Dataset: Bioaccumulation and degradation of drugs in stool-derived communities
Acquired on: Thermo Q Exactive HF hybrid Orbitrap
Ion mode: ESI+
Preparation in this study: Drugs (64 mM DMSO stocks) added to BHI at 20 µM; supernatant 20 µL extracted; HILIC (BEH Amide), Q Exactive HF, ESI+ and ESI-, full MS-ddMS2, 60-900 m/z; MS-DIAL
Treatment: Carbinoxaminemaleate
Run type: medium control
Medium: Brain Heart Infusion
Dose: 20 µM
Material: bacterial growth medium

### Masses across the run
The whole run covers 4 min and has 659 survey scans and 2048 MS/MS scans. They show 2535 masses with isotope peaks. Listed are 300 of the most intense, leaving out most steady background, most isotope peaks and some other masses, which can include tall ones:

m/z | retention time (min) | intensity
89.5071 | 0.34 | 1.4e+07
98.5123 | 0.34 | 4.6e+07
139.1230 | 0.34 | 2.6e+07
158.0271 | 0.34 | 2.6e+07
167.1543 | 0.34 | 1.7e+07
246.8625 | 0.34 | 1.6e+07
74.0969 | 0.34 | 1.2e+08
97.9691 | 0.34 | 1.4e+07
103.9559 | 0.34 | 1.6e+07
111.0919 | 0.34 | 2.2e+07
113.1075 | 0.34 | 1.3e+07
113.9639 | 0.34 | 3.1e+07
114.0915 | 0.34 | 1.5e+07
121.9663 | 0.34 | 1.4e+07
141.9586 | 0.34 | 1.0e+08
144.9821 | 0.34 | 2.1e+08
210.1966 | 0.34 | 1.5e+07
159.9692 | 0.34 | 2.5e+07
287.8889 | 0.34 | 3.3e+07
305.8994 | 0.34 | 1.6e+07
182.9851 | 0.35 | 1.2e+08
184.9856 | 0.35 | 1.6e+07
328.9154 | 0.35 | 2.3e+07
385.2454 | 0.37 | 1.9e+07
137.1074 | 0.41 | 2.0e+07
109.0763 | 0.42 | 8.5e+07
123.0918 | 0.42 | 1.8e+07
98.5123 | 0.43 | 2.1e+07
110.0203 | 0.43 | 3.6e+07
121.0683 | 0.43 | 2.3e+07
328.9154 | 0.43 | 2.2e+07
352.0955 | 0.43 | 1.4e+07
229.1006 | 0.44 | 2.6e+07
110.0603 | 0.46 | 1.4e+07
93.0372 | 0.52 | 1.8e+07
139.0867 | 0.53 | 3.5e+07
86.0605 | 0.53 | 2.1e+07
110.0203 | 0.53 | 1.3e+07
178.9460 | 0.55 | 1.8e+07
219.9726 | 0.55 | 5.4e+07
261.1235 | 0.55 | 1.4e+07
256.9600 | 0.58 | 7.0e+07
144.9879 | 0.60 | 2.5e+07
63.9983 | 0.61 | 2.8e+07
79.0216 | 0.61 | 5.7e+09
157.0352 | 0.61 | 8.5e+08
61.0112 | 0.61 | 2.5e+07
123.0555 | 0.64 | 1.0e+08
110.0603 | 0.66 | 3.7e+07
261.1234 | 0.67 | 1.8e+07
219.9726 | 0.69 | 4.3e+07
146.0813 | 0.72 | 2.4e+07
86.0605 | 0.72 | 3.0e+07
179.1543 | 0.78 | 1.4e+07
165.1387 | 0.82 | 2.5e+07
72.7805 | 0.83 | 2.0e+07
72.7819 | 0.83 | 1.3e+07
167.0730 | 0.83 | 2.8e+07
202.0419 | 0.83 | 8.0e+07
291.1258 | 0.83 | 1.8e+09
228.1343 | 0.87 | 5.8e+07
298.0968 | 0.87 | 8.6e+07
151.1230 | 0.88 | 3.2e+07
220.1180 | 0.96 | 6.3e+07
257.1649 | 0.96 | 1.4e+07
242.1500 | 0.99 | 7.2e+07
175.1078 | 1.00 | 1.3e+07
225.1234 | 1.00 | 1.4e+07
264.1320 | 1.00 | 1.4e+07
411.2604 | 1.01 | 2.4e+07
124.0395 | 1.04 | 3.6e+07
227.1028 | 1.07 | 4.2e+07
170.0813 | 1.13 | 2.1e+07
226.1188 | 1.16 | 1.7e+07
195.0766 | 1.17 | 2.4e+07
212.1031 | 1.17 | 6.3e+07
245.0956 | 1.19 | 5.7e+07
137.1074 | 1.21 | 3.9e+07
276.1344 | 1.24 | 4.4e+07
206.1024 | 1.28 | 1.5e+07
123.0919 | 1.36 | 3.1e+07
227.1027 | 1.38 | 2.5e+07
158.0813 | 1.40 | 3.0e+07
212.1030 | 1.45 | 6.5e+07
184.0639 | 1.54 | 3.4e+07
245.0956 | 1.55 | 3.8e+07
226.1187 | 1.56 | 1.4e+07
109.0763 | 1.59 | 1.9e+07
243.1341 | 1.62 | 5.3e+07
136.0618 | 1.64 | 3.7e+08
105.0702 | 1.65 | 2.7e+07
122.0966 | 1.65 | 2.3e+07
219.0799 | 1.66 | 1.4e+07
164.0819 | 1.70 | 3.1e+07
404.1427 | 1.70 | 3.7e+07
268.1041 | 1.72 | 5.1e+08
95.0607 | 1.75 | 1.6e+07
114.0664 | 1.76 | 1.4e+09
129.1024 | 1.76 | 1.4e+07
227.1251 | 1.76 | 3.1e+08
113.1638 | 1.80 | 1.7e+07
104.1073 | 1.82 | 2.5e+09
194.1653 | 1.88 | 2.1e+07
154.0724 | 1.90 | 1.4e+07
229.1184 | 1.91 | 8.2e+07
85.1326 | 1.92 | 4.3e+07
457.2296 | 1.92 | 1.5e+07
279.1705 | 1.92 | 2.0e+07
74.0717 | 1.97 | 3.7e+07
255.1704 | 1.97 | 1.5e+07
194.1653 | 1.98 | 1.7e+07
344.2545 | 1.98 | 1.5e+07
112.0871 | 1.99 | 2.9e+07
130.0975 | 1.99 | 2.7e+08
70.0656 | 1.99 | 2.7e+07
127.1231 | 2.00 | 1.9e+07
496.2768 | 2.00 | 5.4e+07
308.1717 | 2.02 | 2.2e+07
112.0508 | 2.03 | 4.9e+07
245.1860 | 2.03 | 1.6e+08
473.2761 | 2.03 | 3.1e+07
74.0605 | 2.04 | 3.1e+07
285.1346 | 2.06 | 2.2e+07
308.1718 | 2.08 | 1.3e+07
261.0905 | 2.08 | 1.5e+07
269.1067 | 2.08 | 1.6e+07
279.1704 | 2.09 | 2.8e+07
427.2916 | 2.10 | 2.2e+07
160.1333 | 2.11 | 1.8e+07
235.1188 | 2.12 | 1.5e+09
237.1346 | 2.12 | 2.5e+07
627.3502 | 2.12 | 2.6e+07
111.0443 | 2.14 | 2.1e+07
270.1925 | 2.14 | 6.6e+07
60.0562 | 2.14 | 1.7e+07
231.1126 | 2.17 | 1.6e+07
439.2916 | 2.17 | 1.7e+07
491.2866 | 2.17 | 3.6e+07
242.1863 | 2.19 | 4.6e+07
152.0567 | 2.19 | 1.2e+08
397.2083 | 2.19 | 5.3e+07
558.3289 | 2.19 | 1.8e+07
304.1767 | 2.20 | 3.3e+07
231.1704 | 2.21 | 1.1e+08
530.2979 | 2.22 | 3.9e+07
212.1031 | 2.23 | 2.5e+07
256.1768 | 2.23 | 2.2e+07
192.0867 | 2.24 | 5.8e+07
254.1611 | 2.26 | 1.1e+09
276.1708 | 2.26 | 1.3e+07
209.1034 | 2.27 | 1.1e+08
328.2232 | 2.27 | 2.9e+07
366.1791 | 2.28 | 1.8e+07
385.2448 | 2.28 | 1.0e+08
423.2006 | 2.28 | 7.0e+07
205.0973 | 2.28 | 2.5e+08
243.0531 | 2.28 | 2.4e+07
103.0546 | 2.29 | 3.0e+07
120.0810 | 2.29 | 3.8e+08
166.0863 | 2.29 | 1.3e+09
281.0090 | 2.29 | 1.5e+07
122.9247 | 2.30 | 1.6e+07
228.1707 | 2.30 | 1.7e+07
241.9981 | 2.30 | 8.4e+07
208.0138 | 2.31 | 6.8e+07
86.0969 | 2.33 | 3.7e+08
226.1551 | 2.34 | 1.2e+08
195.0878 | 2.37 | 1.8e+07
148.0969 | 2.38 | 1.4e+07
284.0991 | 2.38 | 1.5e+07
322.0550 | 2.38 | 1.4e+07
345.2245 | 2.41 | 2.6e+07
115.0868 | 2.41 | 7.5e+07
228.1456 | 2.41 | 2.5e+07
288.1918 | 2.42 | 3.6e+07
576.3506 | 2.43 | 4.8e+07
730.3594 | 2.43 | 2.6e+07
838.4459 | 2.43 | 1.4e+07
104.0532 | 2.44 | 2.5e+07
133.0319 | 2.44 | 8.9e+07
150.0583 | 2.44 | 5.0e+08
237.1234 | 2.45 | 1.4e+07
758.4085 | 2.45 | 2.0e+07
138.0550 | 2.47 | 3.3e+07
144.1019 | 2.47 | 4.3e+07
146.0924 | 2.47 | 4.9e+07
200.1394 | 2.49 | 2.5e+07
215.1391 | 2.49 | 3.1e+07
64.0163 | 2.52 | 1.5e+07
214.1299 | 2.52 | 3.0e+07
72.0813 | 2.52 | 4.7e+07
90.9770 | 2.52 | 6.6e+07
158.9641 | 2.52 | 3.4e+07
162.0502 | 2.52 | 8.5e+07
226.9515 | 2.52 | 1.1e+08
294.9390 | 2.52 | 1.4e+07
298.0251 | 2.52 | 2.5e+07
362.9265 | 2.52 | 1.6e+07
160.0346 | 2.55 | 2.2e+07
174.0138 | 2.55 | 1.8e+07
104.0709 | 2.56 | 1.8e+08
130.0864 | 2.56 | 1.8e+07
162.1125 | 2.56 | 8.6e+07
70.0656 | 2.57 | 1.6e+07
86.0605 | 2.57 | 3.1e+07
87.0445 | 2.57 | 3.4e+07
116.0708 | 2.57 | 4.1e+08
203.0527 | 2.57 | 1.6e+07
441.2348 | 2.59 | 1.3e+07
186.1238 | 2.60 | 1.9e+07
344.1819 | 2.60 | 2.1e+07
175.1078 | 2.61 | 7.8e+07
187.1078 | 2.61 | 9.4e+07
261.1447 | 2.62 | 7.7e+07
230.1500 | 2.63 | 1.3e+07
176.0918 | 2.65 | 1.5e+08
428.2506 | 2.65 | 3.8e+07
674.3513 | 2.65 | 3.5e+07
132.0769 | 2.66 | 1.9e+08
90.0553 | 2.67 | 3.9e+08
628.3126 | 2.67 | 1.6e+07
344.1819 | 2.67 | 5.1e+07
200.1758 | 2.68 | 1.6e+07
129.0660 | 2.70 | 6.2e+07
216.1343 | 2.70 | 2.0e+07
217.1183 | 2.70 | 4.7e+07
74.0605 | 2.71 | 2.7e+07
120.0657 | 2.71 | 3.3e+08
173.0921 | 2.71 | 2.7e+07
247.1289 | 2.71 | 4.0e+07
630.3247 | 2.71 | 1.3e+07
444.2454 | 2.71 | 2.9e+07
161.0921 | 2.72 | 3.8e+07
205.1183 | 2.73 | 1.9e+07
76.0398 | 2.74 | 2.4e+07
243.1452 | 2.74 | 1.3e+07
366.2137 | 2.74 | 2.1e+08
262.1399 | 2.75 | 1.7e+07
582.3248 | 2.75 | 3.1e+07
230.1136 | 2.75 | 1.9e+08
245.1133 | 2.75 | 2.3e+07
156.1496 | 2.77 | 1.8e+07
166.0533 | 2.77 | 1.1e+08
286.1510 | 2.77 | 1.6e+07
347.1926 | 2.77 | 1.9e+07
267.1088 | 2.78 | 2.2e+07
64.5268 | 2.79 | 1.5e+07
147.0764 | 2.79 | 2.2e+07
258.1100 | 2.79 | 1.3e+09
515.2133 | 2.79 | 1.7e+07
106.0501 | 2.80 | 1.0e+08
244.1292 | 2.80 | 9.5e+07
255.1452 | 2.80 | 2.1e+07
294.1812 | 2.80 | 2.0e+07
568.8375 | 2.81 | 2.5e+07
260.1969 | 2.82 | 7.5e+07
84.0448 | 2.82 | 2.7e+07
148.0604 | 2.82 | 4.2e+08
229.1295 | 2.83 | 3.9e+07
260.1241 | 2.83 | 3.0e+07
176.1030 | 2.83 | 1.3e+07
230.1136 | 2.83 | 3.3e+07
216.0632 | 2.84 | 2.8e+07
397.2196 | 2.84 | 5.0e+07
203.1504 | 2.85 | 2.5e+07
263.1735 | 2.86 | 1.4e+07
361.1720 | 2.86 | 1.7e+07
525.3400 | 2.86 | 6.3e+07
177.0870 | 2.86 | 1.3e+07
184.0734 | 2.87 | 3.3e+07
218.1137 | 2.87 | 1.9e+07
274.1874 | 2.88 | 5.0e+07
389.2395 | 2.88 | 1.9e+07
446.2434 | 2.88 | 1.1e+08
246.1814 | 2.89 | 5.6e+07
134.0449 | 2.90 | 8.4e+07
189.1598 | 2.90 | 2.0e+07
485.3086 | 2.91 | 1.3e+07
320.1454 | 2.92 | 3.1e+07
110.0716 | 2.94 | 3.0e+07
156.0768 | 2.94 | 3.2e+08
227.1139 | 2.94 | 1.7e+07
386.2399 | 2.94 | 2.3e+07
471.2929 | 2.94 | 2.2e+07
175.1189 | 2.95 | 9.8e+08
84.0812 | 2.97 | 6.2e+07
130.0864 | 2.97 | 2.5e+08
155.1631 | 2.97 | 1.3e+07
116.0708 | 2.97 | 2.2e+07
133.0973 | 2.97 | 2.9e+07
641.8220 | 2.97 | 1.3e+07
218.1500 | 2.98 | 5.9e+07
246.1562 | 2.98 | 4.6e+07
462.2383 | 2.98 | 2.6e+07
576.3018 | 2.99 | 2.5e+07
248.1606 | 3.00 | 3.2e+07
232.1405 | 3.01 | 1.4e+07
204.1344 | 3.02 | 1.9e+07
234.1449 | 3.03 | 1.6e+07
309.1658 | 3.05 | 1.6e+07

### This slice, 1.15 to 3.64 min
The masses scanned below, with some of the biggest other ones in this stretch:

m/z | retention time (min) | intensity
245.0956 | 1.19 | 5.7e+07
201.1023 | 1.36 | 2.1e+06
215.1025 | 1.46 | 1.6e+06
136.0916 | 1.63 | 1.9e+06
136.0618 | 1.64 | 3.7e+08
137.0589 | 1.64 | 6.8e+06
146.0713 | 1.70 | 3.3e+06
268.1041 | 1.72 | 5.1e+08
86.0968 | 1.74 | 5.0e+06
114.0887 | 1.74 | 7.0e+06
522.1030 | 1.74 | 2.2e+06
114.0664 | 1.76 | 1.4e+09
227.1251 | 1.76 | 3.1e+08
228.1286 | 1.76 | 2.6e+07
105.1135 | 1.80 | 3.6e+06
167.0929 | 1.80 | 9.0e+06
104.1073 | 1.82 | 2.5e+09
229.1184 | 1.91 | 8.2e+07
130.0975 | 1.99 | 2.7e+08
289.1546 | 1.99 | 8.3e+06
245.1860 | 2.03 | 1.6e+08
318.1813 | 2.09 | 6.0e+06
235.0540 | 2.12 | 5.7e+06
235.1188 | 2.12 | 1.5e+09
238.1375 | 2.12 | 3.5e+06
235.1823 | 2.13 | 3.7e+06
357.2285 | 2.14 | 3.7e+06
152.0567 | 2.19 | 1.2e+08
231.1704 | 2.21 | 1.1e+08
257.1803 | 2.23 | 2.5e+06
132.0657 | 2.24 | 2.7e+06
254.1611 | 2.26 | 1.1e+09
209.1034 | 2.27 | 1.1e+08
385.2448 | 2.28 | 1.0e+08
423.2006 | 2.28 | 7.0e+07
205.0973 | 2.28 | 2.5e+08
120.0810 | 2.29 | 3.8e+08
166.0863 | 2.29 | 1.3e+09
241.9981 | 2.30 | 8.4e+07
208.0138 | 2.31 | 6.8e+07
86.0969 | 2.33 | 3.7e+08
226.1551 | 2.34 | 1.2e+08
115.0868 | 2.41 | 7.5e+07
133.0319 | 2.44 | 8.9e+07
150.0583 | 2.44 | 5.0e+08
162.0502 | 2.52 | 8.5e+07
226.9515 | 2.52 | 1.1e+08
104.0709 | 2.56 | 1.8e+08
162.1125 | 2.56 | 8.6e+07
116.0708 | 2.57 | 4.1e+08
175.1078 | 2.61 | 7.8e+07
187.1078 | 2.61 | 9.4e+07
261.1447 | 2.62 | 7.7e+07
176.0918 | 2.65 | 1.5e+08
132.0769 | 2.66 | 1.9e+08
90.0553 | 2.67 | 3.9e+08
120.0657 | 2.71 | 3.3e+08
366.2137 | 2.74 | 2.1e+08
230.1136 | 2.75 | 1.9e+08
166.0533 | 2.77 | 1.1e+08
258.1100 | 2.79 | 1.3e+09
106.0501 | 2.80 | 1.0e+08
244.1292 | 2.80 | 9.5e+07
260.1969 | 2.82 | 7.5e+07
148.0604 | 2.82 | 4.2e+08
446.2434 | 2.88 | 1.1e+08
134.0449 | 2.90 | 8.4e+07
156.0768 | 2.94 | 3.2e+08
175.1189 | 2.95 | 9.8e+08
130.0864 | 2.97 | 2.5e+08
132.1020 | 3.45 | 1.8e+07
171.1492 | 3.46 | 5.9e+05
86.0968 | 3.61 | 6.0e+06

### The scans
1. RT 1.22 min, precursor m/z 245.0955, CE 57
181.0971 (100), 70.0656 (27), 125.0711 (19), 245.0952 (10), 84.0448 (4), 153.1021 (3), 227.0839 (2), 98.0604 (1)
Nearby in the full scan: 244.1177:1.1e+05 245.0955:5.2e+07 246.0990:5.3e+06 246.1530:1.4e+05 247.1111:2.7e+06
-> [M+H]+ of C10H16N2O3S; a weak lead is Cyclo(L-Pro-OMet), C[S+]([O-])CCC1NC(=O)C2CCCN2C1=O or something close to it. Likely class: Carboxylic acids and derivatives.
Annotated peaks:
- m/z 70.0656 C4H8N+
- m/z 125.0711 C6H9N2O+
- m/z 181.0971 C9H13N2O2+ loss of CH4OS
- m/z 245.0952 C10H17N2O3S+ precursor

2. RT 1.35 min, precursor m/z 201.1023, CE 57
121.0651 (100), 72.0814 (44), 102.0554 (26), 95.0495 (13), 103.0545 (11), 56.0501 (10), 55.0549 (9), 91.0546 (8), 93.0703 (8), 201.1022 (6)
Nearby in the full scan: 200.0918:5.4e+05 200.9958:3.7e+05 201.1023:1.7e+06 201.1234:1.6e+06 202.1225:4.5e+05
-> Best ion formula, uncertain: C12H13N2O+. The spectrum may be mixed.
Annotated peaks:
- m/z 55.0549 C4H7+
- m/z 56.0501 C3H6N+
- m/z 91.0546 C7H7+
- m/z 93.0703 C7H9+
- m/z 95.0495 C6H7O+
- m/z 103.0545 C8H7+ loss of C4H6N2O
- m/z 121.0651 C8H9O+ loss of C4H4N2
- m/z 201.1022 C12H13N2O+ precursor

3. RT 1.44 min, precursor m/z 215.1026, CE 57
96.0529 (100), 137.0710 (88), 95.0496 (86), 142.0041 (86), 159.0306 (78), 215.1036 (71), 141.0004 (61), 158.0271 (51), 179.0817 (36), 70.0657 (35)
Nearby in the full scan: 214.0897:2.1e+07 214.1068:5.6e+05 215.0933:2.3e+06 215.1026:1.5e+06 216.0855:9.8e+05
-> C9H15N2O4+; most likely C9H14N2O4 as [M+H]+. No structure assigned. Likely class: Diazines. The spectrum may be mixed.
Annotated peaks:
- m/z 70.0657 C4H8N+
- m/z 95.0496 C6H7O+
- m/z 137.0710 C7H9N2O+ loss of C2H6O3
- m/z 179.0817 C9H11N2O2+ loss of 2 H2O
- m/z 215.1036 C9H15N2O4+ precursor
Ranked candidates for C9H14N2O4 [M+H]+:
- 1-(5-methylpyrazin-2-yl)butane-1,2,3,4-tetrol, Cc1cnc(C(O)C(O)C(O)CO)cn1: 13%
- 1-(6-methylpyrazin-2-yl)butane-1,2,3,4-tetrol, Cc1cncc(C(O)C(O)C(O)CO)n1: 10%
- something else: 77%

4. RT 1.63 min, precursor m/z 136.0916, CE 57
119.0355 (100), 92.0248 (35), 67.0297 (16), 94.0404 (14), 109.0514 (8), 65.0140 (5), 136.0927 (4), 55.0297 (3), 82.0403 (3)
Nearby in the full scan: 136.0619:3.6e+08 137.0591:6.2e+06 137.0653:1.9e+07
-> No formula scored well. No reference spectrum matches. The spectrum may be mixed.

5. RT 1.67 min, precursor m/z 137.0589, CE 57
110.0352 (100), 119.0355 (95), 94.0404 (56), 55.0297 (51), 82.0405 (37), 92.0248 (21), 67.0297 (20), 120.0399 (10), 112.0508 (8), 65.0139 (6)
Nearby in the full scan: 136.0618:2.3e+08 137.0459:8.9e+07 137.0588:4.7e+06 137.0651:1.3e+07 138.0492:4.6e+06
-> Small ions: 110.0352 C4H4N3O+, 94.0404 C4H4N3+, 92.0248 C4H2N3+, 82.0405 C3H4N3+, 67.0297 C3H3N2+. No formula scored well. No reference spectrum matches. The spectrum may be mixed.

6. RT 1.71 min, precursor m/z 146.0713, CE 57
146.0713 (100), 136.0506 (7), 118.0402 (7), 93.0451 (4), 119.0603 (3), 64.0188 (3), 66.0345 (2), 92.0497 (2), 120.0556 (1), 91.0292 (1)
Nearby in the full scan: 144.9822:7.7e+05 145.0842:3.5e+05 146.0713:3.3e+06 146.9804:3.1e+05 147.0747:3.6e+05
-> Best ion formula, uncertain: C8H8N3+.
Annotated peaks:
- m/z 64.0188 C4H2N+ loss of C4H6N2
- m/z 66.0345 C4H4N+ loss of C4H4N2
- m/z 91.0292 C5H3N2+ loss of C3H5N
- m/z 92.0497 C6H6N+ loss of C2H2N2
- m/z 93.0451 C5H5N2+ loss of C3H3N
- m/z 118.0402 C6H4N3+ loss of C2H4
- m/z 119.0603 C7H7N2+ loss of HCN
- m/z 120.0556 C6H6N3+ loss of C2H2
- m/z 146.0713 C8H8N3+ precursor
Ranked candidates for C8H7N3 [M+H]+:
- 4-ethenyl-7H-pyrrolo[2,3-d]pyrimidine, C=Cc1ncnc2[nH]ccc12: 7%
- 2-ethenyl-5H-pyrrolo[3,2-d]pyrimidine, C=Cc1ncc2[nH]ccc2n1: 5%
- 2-ethenyl-7H-pyrrolo[2,3-d]pyrimidine, C=Cc1ncc2cc[nH]c2n1: 4%
- something else: 84%

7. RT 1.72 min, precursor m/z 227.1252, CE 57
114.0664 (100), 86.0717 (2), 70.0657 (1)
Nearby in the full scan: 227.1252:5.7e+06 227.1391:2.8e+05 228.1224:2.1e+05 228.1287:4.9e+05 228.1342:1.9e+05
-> Ion formula C8H15N6O2+; adduct and structure open.
Annotated peaks:
- m/z 114.0664 C4H8N3O+

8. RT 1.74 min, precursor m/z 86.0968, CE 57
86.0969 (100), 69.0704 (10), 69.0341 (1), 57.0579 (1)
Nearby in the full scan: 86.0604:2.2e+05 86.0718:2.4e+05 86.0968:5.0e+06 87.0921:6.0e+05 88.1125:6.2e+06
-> C5H12N+; most likely C5H11N as [M+H]+. No structure assigned.
Annotated peaks:
- m/z 69.0704 C5H9+ loss of NH3
- m/z 86.0969 C5H12N+ precursor
Ranked candidates for C5H11N [M+H]+:
- Piperidine, C1CCNCC1: 39%
- 3-methylbutan-1-imine, CC(C)CC=N: 10%
- 2-methylbutan-1-imine, CCC(C)C=N: 4%
- something else: 47%

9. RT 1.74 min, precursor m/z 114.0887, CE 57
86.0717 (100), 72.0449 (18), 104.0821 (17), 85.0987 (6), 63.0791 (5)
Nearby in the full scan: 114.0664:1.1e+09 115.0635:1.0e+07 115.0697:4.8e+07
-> Small ions: 86.0717 C3H8N3+. No formula scored well. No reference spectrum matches. The spectrum may be mixed.

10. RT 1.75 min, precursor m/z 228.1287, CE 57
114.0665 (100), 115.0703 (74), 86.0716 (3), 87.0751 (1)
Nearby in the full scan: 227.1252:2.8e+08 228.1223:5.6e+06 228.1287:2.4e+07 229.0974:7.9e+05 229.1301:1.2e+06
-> Ion formula C8H15N6O2+; adduct and structure open. The selected precursor is its M+1 isotope peak.

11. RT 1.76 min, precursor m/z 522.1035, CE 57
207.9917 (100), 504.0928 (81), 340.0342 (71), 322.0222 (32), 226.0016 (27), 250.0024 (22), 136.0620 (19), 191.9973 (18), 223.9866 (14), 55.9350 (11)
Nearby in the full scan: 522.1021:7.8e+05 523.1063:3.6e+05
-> Small ions: 136.0620 C5H6N5+. Possible markers: 136.0620 (protonated adenine). No formula scored well. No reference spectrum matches.

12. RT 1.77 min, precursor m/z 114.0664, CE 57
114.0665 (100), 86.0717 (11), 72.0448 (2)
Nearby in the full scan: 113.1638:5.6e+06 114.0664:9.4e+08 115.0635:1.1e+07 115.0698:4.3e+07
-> Ion formula C4H8N3O+; adduct and structure open. May be an in-source fragment.
Annotated peaks:
- m/z 72.0448 C3H6NO+ loss of CH2N2
- m/z 86.0717 C3H8N3+ loss of CO
- m/z 114.0665 C4H8N3O+ precursor

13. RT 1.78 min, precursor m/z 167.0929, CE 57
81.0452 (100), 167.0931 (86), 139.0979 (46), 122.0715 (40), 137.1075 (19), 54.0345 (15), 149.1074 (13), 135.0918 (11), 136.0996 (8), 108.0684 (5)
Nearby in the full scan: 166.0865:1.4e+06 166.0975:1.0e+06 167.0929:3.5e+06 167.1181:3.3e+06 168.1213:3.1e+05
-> [M+H]+ of C7H10N4O; best candidate, uncertain: 4-amino-5-formamidomethyl-2-methylpyrimidine, Cc1ncc(CNC=O)c(N)n1.
Annotated peaks:
- m/z 54.0345 C3H4N+
- m/z 81.0452 C4H5N2+ loss of C3H6N2O
- m/z 122.0715 C6H8N3+ loss of CH3NO
- m/z 139.0979 C6H11N4+ loss of CO
- m/z 167.0931 C7H11N4O+ precursor
Ranked candidates for C7H10N4O [M+H]+:
- 4-amino-5-formamidomethyl-2-methylpyrimidine, Cc1ncc(CNC=O)c(N)n1: 65%
- something else: 35%

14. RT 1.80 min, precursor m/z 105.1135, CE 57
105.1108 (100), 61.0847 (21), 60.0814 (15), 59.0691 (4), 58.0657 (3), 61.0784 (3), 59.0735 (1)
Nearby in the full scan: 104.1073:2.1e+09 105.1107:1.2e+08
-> Small ions: 60.0814 C3H10N+, 58.0657 C3H8N+. No formula scored well. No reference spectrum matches.

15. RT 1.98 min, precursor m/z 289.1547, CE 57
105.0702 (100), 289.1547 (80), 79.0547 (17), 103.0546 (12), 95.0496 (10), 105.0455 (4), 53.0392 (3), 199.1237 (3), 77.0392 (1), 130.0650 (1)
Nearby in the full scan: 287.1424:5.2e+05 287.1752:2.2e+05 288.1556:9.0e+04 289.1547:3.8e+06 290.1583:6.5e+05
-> C16H21N2O3+; most likely C16H20N2O3 as [M+H]+. No structure assigned.
Annotated peaks:
- m/z 79.0547 C6H7+
- m/z 95.0496 C6H7O+
- m/z 103.0546 C8H7+
- m/z 105.0455 C6H5N2+
- m/z 105.0702 C8H9+
- m/z 289.1547 C16H21N2O3+ precursor

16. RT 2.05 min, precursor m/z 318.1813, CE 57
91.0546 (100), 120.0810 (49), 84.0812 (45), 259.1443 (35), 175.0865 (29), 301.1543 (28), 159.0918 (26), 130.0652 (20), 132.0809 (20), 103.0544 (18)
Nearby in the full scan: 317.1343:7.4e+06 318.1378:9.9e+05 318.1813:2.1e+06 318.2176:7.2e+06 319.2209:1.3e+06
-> Best ion formula, uncertain: C17H24N3O3+. The spectrum may be mixed.
Annotated peaks:
- m/z 84.0812 C5H10N+
- m/z 91.0546 C7H7+
- m/z 103.0544 C8H7+
- m/z 120.0810 C8H10N+
- m/z 130.0652 C9H8N+
- m/z 132.0809 C9H10N+
- m/z 159.0918 C10H11N2+
- m/z 175.0865 C10H11N2O+
- m/z 259.1443 C15H19N2O2+ loss of C2H5NO
Ranked candidates for C17H23N3O3 [M+H]+:
- tryptophylisoleucine, CCC(C)C(NC(=O)C(N)Cc1c[nH]c2ccccc12)C(=O)O: 19%
- CC(C)CC(NC(=O)C(N)Cc1c[nH]c2ccccc12)C(=O)O: 11%
- something else: 70%

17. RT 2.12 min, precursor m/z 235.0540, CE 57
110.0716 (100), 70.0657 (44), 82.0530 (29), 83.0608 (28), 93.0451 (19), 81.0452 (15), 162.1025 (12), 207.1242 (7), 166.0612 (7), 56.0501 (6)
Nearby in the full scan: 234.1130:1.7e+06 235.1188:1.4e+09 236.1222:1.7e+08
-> Small ions: 93.0451 C5H5N2+, 83.0608 C4H7N2+, 81.0452 C4H5N2+, 70.0657 C4H8N+, 56.0501 C3H6N+. Possible markers: 70.0657 (proline immonium). No formula scored well. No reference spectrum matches. The spectrum may be mixed.

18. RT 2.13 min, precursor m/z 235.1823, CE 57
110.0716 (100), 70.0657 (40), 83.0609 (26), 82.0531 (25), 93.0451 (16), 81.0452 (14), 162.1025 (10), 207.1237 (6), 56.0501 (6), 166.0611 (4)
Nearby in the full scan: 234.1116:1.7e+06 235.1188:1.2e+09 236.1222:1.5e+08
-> Small ions: 93.0451 C5H5N2+, 83.0609 C4H7N2+, 81.0452 C4H5N2+, 70.0657 C4H8N+, 56.0501 C3H6N+. Possible markers: 70.0657 (proline immonium). No formula scored well. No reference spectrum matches. The spectrum may be mixed.

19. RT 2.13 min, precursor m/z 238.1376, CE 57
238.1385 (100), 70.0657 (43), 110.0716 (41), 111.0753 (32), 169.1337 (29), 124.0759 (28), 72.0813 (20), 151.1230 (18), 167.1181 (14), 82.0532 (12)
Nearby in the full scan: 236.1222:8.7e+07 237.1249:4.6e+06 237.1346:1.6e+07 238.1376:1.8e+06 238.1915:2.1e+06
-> Best ion formula, uncertain: C11H17N4O2+. The selected precursor is its M+1 isotope peak. The spectrum may be mixed.

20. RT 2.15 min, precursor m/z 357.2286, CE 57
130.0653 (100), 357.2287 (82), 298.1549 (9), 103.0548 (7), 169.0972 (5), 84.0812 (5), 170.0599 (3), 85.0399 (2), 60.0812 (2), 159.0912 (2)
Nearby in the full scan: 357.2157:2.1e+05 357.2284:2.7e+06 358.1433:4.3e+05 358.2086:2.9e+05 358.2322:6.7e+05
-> Best ion formula, uncertain: C20H29N4O2+.
Annotated peaks:
- m/z 84.0812 C5H10N+
- m/z 103.0548 C8H7+
- m/z 130.0653 C9H8N+
- m/z 169.0972 C8H13N2O2+
- m/z 298.1549 C17H20N3O2+ loss of C3H9N
- m/z 357.2287 C20H29N4O2+ precursor

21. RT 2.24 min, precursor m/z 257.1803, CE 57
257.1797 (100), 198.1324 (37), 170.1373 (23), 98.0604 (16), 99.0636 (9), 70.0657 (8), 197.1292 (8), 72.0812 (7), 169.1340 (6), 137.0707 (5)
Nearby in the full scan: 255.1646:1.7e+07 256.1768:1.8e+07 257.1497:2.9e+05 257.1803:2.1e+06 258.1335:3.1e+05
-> Ion formula C11H22N5O2+; adduct and structure open. The selected precursor is its M+1 isotope peak.

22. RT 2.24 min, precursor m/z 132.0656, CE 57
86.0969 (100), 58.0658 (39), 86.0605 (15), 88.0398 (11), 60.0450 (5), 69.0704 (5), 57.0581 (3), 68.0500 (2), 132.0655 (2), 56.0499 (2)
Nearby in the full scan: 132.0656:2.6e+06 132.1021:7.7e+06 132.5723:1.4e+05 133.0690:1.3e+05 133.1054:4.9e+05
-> Best ion formula, uncertain: C5H10NO3+. May be an in-source fragment. Much of the strong signal is not assigned to this ion. The spectrum may be mixed.

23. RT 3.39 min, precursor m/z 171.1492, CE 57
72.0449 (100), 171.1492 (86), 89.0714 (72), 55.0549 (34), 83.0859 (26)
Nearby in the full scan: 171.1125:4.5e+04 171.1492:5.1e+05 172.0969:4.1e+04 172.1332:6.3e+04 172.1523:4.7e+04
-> C9H19N2O+; most likely C9H18N2O as [M+H]+. No structure assigned.
Annotated peaks:
- m/z 55.0549 C4H7+
- m/z 72.0449 C3H6NO+ loss of C6H13N
- m/z 83.0859 C6H11+ loss of C3H8N2O
- m/z 89.0714 C3H9N2O+ loss of C6H10
- m/z 171.1492 C9H19N2O+ precursor
Ranked candidates for C9H18N2O [M+H]+:
- 3-Cyclohexyl-1,1-dimethylurea, CN(C)C(=O)NC1CCCCC1: 28%
- something else: 72%

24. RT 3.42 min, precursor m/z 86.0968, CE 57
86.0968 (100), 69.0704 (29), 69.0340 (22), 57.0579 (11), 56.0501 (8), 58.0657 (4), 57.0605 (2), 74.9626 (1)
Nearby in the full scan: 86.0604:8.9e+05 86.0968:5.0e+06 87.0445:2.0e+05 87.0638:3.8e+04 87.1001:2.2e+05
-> C5H12N+; most likely C5H11N as [M+H]+. No structure assigned.
Annotated peaks:
- m/z 56.0501 C3H6N+ loss of C2H6
- m/z 58.0657 C3H8N+ loss of C2H4
- m/z 69.0704 C5H9+ loss of NH3
- m/z 86.0968 C5H12N+ precursor
Ranked candidates for C5H11N [M+H]+:
- pentan-2-imine, CCCC(C)=N: 15%
- Piperidine, C1CCNCC1: 10%
- something else: 75%

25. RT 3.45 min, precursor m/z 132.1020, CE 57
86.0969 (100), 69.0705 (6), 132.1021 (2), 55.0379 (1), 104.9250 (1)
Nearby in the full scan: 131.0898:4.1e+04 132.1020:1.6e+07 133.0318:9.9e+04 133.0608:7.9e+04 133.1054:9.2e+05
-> C6H14NO2+; most likely C6H13NO2 as [M+H]+. No structure assigned.
Annotated peaks:
- m/z 69.0705 C5H9+ loss of CH5NO2
- m/z 86.0969 C5H12N+ loss of CH2O2
- m/z 132.1021 C6H14NO2+ precursor
Ranked candidates for C6H13NO2 [M+H]+:
- Leucine, CC(C)CC(N)C(=O)O: 15%
- Isoleucine, CCC(C)C(N)C(=O)O: 11%
- Norleucine, CCCCC(N)C(=O)O: 4%
- something else: 70%

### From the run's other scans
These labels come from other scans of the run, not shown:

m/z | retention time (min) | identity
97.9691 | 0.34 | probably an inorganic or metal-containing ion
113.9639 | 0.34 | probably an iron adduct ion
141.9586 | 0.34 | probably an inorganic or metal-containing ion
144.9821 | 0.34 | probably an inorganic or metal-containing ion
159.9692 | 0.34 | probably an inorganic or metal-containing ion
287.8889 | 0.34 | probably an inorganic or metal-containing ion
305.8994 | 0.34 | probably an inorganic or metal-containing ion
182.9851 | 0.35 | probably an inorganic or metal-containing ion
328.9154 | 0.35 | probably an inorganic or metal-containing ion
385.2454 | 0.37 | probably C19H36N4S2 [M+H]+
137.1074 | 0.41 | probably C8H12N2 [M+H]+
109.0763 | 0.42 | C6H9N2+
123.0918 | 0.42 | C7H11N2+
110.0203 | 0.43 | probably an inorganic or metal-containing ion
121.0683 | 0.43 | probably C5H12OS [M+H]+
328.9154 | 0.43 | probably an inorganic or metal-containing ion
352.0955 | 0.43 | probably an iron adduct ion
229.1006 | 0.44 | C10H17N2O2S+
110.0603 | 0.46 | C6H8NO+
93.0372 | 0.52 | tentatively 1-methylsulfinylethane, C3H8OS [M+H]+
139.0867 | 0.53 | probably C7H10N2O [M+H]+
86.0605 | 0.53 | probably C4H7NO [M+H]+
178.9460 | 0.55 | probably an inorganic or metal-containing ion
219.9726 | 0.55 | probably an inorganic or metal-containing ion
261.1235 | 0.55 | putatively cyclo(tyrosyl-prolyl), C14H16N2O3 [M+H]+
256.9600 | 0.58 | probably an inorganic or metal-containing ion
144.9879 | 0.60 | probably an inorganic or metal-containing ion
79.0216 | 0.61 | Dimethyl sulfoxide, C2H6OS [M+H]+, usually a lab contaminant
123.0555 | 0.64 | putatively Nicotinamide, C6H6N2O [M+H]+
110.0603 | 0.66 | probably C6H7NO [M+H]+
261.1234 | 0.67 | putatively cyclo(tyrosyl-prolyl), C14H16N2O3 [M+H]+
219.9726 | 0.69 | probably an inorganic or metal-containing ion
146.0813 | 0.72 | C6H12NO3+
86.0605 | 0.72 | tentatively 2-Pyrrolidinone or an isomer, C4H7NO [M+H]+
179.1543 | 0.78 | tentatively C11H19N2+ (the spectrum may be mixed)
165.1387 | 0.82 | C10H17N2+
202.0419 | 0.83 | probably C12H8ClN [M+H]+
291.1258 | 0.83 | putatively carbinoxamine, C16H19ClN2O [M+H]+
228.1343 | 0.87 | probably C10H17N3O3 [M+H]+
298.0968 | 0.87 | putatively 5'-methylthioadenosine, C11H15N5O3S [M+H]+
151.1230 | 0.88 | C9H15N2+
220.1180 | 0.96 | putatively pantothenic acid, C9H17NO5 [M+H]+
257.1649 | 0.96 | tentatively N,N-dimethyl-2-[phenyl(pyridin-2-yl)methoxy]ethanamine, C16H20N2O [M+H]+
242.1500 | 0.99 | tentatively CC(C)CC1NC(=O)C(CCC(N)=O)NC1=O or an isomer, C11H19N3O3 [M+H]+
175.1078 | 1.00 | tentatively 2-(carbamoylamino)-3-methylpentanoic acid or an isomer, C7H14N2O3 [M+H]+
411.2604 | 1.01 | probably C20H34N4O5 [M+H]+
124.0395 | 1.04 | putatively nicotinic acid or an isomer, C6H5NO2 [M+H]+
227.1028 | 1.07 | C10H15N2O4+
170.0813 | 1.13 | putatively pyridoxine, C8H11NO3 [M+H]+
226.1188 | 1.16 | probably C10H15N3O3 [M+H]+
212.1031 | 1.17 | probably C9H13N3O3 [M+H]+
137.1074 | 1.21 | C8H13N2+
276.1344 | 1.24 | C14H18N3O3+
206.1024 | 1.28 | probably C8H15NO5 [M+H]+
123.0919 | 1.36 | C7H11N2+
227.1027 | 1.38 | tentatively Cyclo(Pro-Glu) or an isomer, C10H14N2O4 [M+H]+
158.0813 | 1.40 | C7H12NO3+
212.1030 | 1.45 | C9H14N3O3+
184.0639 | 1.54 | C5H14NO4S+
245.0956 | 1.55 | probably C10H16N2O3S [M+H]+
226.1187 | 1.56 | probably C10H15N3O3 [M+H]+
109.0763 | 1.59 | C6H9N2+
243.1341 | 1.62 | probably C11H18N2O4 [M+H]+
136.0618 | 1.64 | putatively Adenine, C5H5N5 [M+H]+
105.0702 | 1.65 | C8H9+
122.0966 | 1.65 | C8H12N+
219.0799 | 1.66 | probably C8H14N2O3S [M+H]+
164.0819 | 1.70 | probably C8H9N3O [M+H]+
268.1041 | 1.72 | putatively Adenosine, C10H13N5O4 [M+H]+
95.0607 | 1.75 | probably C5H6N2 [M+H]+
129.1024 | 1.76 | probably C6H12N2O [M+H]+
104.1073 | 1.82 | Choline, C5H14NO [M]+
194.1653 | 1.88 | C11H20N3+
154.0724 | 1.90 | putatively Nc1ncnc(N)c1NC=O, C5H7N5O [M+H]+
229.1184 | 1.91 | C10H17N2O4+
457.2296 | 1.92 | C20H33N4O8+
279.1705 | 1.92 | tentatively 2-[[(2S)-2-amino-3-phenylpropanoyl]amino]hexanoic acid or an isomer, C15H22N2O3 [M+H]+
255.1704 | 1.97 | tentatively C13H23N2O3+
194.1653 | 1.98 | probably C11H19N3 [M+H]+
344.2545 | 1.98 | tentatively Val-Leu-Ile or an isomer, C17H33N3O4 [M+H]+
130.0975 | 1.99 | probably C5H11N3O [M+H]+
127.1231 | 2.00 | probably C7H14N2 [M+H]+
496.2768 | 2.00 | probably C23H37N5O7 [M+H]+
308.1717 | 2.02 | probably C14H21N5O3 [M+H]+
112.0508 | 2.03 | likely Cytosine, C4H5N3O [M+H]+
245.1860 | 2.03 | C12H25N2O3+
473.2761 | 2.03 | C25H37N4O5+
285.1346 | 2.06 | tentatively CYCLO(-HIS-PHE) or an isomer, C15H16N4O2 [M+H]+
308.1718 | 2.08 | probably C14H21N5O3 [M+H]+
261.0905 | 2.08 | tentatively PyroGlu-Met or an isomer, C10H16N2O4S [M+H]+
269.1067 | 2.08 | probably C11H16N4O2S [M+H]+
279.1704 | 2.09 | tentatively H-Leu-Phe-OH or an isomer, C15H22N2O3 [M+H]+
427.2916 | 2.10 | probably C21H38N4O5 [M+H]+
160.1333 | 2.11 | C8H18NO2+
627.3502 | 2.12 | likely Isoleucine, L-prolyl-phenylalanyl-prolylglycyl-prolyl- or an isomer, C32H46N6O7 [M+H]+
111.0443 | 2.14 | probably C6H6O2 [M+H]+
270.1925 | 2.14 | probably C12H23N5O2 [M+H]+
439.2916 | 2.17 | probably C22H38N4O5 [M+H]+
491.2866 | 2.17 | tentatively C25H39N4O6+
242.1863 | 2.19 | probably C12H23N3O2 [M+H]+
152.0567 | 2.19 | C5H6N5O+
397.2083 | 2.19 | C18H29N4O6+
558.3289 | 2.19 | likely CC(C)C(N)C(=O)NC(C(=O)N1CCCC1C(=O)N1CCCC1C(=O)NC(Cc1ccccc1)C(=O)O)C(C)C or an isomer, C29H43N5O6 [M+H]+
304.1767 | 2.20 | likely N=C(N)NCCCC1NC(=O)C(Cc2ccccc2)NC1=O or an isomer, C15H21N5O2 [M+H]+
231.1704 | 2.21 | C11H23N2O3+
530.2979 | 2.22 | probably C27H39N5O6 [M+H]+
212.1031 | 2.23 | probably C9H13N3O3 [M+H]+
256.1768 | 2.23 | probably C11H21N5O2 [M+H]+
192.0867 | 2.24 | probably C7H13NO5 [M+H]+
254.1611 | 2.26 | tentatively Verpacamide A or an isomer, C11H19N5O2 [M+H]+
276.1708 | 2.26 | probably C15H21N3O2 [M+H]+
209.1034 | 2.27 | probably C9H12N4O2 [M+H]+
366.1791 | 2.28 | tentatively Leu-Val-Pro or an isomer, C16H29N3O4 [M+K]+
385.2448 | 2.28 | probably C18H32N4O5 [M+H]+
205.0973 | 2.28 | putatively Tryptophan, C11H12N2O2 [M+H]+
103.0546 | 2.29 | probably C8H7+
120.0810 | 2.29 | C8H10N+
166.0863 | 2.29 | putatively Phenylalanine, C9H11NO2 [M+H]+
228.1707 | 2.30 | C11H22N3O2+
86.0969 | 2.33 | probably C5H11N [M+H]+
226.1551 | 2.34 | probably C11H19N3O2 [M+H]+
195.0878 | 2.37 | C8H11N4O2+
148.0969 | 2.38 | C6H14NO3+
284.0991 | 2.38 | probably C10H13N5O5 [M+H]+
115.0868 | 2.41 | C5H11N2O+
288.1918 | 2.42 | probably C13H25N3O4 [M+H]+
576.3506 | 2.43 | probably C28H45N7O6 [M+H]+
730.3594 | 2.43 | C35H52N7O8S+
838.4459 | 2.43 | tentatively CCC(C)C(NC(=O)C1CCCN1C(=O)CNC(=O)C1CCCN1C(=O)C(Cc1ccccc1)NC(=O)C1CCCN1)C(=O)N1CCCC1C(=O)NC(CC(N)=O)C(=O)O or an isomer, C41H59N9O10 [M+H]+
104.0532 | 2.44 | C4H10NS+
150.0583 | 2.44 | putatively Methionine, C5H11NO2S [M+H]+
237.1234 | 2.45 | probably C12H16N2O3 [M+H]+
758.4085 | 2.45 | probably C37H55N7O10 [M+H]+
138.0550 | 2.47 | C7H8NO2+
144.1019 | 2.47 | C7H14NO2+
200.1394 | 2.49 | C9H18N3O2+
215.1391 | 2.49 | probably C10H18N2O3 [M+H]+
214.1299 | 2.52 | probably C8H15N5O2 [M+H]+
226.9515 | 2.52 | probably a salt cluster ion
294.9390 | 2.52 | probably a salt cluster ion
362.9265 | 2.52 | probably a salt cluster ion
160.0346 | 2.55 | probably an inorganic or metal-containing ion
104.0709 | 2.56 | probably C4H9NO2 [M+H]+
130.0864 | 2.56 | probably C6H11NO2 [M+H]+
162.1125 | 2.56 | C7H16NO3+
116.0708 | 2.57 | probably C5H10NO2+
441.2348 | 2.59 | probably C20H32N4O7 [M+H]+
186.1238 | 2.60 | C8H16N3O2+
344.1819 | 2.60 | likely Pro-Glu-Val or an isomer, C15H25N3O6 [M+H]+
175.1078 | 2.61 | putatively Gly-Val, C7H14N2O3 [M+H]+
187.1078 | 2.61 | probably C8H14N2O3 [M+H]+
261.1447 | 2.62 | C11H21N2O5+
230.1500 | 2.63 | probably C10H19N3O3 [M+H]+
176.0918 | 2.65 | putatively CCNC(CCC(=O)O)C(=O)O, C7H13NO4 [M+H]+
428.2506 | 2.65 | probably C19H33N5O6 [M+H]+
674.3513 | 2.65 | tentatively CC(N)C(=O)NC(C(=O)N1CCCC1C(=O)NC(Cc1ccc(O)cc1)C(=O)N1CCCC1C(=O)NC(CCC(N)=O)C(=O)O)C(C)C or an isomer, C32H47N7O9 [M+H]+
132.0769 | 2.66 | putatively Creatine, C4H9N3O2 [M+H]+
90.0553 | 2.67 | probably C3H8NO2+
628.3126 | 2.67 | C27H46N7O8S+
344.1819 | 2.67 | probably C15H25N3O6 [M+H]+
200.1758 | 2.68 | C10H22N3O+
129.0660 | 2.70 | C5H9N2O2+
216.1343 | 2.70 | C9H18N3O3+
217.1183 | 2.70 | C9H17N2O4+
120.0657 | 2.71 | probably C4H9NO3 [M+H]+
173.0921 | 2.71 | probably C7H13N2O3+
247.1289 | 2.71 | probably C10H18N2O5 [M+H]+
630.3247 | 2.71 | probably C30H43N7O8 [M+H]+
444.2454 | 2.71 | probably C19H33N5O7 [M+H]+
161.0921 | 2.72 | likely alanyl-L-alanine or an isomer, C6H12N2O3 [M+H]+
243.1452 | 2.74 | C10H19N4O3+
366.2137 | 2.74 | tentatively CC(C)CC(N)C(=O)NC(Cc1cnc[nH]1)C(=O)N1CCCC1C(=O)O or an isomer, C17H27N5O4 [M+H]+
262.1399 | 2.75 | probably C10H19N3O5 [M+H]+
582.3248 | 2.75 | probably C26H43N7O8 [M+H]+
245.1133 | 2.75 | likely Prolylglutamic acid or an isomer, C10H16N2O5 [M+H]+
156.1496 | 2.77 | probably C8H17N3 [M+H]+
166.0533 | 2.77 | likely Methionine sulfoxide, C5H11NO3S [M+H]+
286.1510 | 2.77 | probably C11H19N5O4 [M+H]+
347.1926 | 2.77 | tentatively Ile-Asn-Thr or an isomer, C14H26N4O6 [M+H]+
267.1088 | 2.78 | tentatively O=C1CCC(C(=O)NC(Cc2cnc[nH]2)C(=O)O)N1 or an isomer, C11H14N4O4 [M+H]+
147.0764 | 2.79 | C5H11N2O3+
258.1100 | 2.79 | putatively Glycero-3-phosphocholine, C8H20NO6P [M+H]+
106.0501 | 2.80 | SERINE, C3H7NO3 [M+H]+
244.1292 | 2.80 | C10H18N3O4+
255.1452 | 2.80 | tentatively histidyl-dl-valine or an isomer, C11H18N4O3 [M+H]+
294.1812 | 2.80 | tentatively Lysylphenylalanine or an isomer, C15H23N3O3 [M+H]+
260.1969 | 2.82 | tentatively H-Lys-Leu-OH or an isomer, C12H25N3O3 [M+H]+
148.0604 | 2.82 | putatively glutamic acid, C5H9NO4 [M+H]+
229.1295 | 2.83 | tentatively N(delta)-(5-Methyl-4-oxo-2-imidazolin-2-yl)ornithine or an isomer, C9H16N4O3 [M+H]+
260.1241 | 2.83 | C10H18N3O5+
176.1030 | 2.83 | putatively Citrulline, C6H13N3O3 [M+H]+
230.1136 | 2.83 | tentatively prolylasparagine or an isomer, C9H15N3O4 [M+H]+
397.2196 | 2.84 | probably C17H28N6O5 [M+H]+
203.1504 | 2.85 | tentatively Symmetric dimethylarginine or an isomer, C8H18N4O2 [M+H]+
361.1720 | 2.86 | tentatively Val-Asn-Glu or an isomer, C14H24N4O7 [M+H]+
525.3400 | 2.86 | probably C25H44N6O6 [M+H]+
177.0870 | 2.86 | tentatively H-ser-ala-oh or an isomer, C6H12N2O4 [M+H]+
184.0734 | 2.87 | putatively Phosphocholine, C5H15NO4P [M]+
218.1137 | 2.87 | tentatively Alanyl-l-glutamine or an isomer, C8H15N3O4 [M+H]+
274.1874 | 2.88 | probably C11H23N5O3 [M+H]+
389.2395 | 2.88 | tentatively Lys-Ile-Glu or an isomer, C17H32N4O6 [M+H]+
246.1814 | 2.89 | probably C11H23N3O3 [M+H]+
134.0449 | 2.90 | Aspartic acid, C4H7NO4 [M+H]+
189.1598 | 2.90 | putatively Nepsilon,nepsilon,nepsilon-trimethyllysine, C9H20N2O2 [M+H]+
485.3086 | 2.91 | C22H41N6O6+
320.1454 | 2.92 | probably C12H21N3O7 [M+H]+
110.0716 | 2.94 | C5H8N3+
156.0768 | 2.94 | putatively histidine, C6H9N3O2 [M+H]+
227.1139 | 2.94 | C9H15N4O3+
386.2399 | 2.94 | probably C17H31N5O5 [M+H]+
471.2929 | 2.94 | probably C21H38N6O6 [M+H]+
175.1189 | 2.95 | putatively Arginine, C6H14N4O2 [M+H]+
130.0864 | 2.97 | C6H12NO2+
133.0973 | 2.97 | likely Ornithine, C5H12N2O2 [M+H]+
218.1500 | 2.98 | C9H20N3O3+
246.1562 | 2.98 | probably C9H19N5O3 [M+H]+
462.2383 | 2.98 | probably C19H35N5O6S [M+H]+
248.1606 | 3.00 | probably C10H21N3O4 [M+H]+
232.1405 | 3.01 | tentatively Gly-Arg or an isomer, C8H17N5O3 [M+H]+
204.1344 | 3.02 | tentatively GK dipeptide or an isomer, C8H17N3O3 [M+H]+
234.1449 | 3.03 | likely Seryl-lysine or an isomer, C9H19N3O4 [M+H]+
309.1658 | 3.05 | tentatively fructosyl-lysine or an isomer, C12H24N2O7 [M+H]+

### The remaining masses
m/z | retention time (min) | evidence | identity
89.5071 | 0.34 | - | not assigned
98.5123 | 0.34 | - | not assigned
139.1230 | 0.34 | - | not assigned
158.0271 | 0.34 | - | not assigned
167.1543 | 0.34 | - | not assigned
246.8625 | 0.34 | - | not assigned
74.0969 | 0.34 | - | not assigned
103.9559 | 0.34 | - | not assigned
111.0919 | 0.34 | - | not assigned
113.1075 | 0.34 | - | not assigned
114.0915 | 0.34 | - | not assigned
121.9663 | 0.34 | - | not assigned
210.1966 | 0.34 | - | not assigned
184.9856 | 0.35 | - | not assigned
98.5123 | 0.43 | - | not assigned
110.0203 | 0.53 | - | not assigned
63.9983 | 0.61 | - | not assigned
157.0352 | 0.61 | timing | probably [2M+H]+ of the molecule that gives 79.0216 (Dimethyl sulfoxide), usually a lab contaminant
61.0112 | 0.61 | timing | probably [M+H-H2O]+ of the molecule that gives 79.0216 (Dimethyl sulfoxide), usually a lab contaminant
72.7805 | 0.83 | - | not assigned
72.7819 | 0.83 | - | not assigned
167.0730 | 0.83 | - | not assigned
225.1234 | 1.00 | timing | probably [M+H-NH3]+ of the molecule that gives 242.1500 (tentatively CC(C)CC1NC(=O)C(CCC(N)=O)NC1=O or an isomer)
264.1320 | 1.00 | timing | probably [M+Na]+ of the molecule that gives 242.1500 (tentatively CC(C)CC1NC(=O)C(CCC(N)=O)NC1=O or an isomer)
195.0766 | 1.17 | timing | probably [M+H-NH3]+ of the molecule that gives 212.1031 (C9H13N3O3)
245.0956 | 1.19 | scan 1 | tentatively Cyclo(L-Pro-OMet) or an isomer, C10H16N2O3S [M+H]+
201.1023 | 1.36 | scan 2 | tentatively C12H13N2O+ (the spectrum may be mixed)
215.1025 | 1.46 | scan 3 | probably C9H14N2O4 [M+H]+ (the spectrum may be mixed)
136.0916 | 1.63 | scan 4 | not assigned
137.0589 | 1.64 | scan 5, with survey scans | probably an isotope peak of 136.0618
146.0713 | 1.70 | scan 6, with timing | probably [M+H-H2O]+ of the molecule that gives 164.0819 (C8H9N3O)
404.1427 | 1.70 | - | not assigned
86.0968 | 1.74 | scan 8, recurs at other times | probably C5H11N [M+H]+ (perhaps background, or a peak's tail)
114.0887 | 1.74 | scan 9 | not assigned
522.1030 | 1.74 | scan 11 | not assigned
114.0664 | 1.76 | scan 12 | C4H8N3O+
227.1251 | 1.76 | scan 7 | C8H15N6O2+
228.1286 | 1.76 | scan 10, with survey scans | probably an isotope peak of 227.1251
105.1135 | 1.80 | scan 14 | not assigned
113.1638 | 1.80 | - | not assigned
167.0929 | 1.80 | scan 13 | tentatively 4-amino-5-formamidomethyl-2-methylpyrimidine, C7H10N4O [M+H]+
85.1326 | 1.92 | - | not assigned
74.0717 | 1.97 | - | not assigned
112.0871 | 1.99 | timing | probably [M+H-H2O]+ of the molecule that gives 130.0975 (C5H11N3O)
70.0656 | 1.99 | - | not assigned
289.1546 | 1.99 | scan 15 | probably C16H20N2O3 [M+H]+
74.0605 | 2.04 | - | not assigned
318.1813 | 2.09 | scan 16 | tentatively C17H24N3O3+ (the spectrum may be mixed)
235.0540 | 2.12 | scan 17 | not assigned
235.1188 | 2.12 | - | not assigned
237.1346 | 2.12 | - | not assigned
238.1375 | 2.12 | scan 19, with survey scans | probably an isotope peak of 237.1346
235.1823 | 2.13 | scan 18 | not assigned
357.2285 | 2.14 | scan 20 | tentatively C20H29N4O2+
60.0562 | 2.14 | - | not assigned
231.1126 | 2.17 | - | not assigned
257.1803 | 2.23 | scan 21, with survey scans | probably an isotope peak of 256.1768
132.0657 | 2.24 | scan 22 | tentatively C5H10NO3+ (the spectrum may be mixed)
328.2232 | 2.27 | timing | probably [M+H]+ of the molecule that gives 366.1791 (tentatively Leu-Val-Pro or an isomer)
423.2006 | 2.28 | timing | probably [M+K]+ of the molecule that gives 385.2448 (C18H32N4O5)
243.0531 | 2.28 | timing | probably [M+K]+ of the molecule that gives 205.0973 (putatively Tryptophan)
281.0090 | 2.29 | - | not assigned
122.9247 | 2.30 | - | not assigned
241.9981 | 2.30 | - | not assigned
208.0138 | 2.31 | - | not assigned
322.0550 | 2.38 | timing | probably [M+K]+ of the molecule that gives 284.0991 (C10H13N5O5)
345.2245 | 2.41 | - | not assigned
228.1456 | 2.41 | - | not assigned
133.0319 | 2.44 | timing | probably [M+H-NH3]+ of the molecule that gives 150.0583 (putatively Methionine)
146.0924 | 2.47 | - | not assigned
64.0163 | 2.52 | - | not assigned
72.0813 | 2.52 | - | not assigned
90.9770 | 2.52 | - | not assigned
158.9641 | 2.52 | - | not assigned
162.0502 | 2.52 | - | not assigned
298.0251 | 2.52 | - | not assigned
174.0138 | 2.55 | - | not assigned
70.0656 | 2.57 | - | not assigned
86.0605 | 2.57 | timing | probably [M+H-H2O]+ of the molecule that gives 104.0709 (C4H9NO2)
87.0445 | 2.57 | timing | probably [M+H-NH3]+ of the molecule that gives 104.0709 (C4H9NO2)
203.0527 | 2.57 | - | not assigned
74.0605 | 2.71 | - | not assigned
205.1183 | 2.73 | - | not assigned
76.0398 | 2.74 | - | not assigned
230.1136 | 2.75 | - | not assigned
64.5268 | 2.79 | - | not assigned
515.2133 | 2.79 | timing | probably [2M+H]+ of the molecule that gives 258.1100 (putatively Glycero-3-phosphocholine)
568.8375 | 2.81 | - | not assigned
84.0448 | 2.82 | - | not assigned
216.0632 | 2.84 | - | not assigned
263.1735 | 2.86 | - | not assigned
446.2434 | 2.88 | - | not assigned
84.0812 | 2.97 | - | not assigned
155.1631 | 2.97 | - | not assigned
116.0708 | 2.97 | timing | probably [M+H-NH3]+ of the molecule that gives 133.0973 (likely Ornithine)
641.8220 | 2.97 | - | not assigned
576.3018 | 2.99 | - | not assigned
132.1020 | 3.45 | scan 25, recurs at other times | probably C6H13NO2 [M+H]+ (perhaps background, or a peak's tail)
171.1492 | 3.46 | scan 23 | probably C9H18N2O [M+H]+
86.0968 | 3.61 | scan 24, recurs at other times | probably C5H11N [M+H]+ (perhaps background, or a peak's tail)

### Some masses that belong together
- At 0.61 min, 3 masses probably come from one molecule, Dimethyl sulfoxide (C2H6OS), usually a lab contaminant: 79.0216 [M+H]+, 61.0112 [M+H-H2O]+ and 157.0352 [2M+H]+.
- At 0.99 min, 3 masses probably come from one molecule, tentatively CC(C)CC1NC(=O)C(CCC(N)=O)NC1=O or an isomer (C11H19N3O3): 242.1500 [M+H]+, 264.1320 [M+Na]+ and 225.1234 [M+H-NH3]+.
- At 1.17 min, 2 masses probably come from one molecule, C9H13N3O3: 212.1031 [M+H]+ and 195.0766 [M+H-NH3]+.
- At 1.70 min, 2 masses probably come from one molecule, C8H9N3O: 164.0819 [M+H]+ and 146.0713 [M+H-H2O]+.
- At 1.99 min, 2 masses probably come from one molecule, C5H11N3O: 130.0975 [M+H]+ and 112.0871 [M+H-H2O]+.
- At 2.28 min, 2 masses probably come from one molecule, tentatively Leu-Val-Pro or an isomer (C16H29N3O4): 366.1791 [M+K]+ and 328.2232 [M+H]+.
- At 2.28 min, 2 masses probably come from one molecule, C18H32N4O5: 385.2448 [M+H]+ and 423.2006 [M+K]+.
- At 2.28 min, 2 masses probably come from one molecule, putatively Tryptophan (C11H12N2O2): 205.0973 [M+H]+ and 243.0531 [M+K]+.
- At 2.38 min, 2 masses probably come from one molecule, C10H13N5O5: 284.0991 [M+H]+ and 322.0550 [M+K]+.
- At 2.44 min, 2 masses probably come from one molecule, putatively Methionine (C5H11NO2S): 150.0583 [M+H]+ and 133.0319 [M+H-NH3]+.
- At 2.56 min, 3 masses probably come from one molecule, C4H9NO2: 104.0709 [M+H]+, 86.0605 [M+H-H2O]+ and 87.0445 [M+H-NH3]+.
- At 2.79 min, 2 masses probably come from one molecule, putatively Glycero-3-phosphocholine (C8H20NO6P): 258.1100 [M+H]+ and 515.2133 [2M+H]+.
- At 2.97 min, 2 masses probably come from one molecule, likely Ornithine (C5H12N2O2): 133.0973 [M+H]+ and 116.0708 [M+H-NH3]+.